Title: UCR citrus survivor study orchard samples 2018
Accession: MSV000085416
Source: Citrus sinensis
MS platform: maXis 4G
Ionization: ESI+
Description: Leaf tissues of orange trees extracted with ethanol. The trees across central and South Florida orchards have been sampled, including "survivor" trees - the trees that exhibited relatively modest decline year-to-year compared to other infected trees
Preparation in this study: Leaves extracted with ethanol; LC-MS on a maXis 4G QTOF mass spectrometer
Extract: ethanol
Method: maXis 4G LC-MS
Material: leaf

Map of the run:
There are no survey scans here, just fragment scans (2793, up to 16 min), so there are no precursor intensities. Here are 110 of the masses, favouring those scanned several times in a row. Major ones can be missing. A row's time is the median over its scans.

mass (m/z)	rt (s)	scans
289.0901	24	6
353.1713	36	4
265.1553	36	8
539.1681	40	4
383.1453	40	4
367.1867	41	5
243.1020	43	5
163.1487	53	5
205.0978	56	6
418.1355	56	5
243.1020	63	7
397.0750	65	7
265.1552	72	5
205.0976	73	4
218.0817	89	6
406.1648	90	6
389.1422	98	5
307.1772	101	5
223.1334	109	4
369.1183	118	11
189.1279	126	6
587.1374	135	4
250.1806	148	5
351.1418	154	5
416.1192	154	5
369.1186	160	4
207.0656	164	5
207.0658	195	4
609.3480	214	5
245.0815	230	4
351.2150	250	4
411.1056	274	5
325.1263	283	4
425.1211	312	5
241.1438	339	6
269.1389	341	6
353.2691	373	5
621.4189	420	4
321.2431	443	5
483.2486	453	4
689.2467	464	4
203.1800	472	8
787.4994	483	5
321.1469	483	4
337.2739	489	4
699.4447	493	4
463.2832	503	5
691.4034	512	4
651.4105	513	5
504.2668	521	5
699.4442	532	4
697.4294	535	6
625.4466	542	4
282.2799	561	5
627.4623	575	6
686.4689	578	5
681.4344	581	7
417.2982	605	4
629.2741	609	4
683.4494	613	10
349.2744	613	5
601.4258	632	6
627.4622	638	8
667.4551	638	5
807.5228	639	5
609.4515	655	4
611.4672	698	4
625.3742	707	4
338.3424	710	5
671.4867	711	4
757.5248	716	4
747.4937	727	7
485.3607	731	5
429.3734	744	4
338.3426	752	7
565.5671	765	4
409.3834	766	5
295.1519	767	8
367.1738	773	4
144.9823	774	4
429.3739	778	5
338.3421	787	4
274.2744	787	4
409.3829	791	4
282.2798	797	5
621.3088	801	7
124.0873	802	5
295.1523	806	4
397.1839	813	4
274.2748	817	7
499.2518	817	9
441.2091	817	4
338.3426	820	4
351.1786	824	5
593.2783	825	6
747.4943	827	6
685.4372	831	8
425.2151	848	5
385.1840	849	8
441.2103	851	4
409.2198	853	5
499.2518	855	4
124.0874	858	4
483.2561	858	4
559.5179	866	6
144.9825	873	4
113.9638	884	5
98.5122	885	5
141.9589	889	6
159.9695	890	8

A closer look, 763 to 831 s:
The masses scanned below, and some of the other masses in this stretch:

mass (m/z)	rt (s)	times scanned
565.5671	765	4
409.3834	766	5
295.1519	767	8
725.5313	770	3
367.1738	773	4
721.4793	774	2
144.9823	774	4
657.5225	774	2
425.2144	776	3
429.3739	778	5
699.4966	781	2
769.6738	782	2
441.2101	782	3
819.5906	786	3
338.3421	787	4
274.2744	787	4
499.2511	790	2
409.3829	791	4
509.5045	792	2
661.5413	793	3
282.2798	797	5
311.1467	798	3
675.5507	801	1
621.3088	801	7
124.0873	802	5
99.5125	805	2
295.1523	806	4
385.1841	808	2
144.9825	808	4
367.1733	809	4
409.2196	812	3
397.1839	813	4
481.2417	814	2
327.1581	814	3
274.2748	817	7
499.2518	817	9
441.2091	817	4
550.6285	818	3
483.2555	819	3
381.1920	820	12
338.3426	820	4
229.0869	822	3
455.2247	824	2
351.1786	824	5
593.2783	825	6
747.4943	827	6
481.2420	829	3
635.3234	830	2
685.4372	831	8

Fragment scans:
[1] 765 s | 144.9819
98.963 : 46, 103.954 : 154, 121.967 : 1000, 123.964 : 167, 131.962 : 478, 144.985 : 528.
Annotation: Likely inorganic or metal-containing ion.

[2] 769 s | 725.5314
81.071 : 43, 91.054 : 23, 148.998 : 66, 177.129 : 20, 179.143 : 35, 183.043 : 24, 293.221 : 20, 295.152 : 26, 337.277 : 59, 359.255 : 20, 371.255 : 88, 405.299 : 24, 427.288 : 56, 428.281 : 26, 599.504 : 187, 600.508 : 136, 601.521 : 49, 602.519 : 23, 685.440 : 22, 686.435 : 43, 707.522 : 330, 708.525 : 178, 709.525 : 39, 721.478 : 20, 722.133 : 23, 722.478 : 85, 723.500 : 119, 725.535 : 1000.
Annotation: Mass differences fit H2O to 707.522. Small ions: 91.054 C7H7+.

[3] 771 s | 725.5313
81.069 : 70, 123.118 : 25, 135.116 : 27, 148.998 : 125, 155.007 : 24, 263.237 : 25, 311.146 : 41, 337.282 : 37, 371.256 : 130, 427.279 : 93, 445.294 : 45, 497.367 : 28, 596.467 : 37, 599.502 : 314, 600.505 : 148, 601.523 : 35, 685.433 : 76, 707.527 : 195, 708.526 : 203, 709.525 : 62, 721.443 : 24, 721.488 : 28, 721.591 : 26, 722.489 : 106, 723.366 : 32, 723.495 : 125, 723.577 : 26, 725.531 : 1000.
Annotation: Small ions: 135.116 C10H15+, 123.118 C9H15+, 81.069 C6H9+.

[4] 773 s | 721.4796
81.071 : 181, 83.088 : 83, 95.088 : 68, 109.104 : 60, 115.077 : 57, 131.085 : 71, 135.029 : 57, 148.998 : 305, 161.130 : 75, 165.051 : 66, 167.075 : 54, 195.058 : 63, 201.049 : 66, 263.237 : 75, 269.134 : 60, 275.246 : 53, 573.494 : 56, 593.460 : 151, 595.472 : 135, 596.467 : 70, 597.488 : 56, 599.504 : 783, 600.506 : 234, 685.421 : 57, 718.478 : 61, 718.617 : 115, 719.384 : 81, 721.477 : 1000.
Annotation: Best ion formula, uncertain: C39H71NaO8P+.

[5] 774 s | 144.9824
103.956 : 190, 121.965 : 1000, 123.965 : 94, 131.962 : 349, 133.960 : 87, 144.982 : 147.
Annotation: Likely inorganic or metal-containing ion.

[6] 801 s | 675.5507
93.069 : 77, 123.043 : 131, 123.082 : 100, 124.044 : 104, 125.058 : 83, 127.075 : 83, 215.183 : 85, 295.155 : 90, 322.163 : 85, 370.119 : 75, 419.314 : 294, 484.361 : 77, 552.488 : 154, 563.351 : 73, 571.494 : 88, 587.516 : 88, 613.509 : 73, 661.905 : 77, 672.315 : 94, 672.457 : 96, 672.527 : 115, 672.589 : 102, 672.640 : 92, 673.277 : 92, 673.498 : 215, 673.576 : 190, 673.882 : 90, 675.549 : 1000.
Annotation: Small ions: 127.075 C7H11O2+, 93.069 C7H9+.

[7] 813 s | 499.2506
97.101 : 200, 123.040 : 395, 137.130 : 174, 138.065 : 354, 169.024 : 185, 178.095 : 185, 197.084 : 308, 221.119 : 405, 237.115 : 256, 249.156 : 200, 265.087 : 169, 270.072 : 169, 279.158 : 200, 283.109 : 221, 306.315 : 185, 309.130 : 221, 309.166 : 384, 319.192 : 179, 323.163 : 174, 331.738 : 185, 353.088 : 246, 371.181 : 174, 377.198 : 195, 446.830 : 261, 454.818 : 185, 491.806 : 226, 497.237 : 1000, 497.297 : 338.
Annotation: Small ions: 169.024 C6H5N2O4+, 97.101 C7H13+.

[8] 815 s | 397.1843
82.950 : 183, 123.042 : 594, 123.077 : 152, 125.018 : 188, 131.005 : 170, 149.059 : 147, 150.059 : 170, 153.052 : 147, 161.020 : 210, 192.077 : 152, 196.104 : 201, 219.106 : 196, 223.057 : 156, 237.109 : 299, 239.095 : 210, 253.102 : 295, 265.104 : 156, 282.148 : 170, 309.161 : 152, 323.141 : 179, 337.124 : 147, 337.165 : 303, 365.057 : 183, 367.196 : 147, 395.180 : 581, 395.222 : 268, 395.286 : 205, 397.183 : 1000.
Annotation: Best ion formula, uncertain: C18H30NaO8+. A better scan would help confirm this.

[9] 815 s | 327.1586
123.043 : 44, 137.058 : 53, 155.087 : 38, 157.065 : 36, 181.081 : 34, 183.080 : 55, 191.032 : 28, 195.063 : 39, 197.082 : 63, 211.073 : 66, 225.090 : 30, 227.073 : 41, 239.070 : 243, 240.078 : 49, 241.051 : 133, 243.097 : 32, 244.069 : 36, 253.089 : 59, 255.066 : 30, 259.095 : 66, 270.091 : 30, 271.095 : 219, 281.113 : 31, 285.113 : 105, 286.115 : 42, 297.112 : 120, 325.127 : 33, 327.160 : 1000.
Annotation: The ion is C20H23O4+. A better scan would help confirm this.

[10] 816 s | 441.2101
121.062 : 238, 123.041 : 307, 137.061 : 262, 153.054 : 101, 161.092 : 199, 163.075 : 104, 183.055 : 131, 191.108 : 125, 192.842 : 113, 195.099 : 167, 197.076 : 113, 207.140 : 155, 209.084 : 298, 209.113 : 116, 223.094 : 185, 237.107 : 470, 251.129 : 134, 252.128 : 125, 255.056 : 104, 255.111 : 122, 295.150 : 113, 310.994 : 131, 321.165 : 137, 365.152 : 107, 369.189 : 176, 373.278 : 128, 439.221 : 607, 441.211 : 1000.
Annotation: Small ions: 161.092 C6H13N2O3+.

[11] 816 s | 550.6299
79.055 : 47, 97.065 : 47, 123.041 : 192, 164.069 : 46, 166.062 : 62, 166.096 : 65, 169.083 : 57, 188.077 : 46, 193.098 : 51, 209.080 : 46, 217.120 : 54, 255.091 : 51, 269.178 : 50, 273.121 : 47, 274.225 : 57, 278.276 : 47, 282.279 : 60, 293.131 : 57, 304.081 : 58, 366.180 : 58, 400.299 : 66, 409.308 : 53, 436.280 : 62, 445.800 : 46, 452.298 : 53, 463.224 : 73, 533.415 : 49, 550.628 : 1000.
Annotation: Best ion formula, uncertain: C38H80N+.

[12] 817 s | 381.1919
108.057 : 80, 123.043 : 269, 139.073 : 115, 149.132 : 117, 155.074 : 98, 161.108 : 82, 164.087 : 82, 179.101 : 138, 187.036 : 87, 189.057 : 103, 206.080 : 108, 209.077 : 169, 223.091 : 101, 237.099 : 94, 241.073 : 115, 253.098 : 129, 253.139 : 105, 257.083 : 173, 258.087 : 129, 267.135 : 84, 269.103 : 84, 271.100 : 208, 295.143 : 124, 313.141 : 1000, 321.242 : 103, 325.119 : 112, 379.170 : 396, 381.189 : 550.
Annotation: Best ion formula, uncertain: C20H29O7+. This spectrum alone may not be enough to confirm it.

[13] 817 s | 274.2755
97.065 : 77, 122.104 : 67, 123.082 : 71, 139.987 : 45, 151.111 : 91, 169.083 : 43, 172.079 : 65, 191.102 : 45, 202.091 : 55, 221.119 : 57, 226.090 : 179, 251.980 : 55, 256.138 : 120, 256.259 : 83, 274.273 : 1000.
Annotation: Best ion formula, uncertain: C16H36NO2+. A better scan would help confirm this.

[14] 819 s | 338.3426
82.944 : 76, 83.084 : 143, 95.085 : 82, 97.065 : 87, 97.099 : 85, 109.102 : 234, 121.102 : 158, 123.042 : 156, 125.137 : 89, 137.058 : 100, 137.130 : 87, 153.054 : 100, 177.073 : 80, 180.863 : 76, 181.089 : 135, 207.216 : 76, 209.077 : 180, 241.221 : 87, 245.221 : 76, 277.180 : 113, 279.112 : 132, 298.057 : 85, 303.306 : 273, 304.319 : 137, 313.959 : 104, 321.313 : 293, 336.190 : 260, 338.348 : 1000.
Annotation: Mass differences fit H2O + NH3 to 303.306. Small ions: 97.065 C6H9O+, 95.085 C7H11+.

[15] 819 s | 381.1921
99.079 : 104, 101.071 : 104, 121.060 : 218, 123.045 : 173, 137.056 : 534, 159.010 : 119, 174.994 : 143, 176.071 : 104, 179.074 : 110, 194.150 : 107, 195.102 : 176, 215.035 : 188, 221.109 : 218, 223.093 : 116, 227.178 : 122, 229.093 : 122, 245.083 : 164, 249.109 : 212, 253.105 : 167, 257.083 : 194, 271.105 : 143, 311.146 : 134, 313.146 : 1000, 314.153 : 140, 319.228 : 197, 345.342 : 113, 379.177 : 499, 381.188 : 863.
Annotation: Small ions: 101.071 C4H9N2O+.

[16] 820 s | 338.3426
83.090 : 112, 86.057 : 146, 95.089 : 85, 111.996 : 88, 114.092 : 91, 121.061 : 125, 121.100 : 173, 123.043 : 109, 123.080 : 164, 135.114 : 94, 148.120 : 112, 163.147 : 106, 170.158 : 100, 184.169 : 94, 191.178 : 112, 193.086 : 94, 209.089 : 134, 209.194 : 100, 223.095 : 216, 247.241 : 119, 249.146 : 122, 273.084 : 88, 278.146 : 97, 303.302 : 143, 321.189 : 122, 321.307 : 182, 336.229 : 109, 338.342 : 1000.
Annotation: Best ion formula, uncertain: C22H44NO+. A better scan would help confirm this.

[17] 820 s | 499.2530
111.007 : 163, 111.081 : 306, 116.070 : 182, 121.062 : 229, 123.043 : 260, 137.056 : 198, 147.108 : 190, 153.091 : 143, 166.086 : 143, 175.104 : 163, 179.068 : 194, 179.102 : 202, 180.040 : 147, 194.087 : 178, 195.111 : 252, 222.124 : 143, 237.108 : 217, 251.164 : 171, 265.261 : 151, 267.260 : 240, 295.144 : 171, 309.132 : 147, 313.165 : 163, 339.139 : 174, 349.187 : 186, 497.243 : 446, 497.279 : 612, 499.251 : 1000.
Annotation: Small ions: 116.070 C5H10NO2+, 111.081 C7H11O+.

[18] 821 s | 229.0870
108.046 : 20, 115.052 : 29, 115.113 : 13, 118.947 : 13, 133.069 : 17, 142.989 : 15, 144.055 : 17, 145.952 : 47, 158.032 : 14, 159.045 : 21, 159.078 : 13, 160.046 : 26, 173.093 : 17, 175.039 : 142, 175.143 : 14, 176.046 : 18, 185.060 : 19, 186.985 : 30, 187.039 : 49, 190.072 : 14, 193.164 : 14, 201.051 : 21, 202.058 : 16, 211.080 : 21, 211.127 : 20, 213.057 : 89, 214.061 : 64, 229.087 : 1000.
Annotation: Best ion formula, uncertain: C14H13O3+.

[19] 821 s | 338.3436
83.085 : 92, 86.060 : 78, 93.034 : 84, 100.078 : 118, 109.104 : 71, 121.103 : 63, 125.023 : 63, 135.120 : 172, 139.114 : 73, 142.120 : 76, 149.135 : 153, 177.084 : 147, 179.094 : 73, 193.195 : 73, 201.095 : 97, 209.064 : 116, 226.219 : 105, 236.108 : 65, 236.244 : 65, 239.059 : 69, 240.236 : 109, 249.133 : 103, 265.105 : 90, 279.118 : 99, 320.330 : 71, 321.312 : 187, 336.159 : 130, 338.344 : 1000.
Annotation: Best ion formula, uncertain: C22H44NO+. A better scan would help confirm this.

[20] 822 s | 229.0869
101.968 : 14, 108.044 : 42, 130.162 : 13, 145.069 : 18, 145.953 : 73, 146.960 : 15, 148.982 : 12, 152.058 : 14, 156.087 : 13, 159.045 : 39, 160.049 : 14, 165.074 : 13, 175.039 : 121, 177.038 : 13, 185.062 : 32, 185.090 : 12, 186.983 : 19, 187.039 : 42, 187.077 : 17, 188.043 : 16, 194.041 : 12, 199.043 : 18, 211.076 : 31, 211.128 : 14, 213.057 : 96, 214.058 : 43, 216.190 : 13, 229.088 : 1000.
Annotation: Mass differences fit H2O to 211.076, C3H6 to 187.039.

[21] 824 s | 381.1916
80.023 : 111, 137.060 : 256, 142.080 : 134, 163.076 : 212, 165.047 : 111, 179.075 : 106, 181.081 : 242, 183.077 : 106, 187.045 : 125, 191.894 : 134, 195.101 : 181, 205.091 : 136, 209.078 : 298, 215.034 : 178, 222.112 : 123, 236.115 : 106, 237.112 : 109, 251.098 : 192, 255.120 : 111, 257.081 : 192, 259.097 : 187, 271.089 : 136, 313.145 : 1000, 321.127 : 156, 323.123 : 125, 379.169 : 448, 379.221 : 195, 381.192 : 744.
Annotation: Best ion formula, uncertain: C20H29O7+. Some main peaks are unassigned, so the spectrum may be mixed.

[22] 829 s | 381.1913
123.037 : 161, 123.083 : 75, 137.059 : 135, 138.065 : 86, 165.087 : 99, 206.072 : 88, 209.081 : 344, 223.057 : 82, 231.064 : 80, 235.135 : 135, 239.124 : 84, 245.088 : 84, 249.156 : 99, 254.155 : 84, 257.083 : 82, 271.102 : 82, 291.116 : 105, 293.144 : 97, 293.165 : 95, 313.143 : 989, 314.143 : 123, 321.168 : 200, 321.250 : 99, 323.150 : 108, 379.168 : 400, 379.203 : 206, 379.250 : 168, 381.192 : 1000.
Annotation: C20H29O7+; most likely C20H28O7 as [M+H]+. No structure assigned.

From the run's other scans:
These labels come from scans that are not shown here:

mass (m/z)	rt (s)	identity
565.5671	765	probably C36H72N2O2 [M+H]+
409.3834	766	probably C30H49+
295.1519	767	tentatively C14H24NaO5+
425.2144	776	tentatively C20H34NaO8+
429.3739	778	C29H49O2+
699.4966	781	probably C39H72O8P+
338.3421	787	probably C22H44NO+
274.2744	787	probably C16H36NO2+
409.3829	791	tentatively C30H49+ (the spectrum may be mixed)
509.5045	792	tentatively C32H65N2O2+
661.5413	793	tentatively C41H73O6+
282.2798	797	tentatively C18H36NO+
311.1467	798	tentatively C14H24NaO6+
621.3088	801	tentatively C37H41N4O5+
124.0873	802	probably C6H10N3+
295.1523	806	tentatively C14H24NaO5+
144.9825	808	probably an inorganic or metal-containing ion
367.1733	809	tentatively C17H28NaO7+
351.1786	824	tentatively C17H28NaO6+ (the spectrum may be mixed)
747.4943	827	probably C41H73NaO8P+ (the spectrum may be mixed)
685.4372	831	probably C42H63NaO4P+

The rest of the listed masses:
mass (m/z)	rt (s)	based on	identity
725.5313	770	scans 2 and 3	not assigned
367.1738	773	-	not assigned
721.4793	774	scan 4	tentatively C39H71NaO8P+
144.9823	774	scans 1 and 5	probably an inorganic or metal-containing ion
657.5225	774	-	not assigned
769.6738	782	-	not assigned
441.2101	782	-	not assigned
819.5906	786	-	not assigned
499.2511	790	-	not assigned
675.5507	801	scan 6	not assigned
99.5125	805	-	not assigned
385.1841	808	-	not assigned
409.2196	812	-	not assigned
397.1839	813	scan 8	tentatively C18H30NaO8+
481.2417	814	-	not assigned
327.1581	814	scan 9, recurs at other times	probably C20H23O4+ (perhaps background, or a peak's tail)
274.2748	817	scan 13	tentatively C16H36NO2+
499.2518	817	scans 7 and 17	not assigned
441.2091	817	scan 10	not assigned
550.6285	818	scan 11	tentatively C38H80N+
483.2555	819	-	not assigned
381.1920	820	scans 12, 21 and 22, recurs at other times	probably C20H28O7 [M+H]+ (perhaps background, or a peak's tail)
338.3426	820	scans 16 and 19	tentatively C22H44NO+
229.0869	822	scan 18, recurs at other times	tentatively C14H13O3+ (perhaps background, or a peak's tail)
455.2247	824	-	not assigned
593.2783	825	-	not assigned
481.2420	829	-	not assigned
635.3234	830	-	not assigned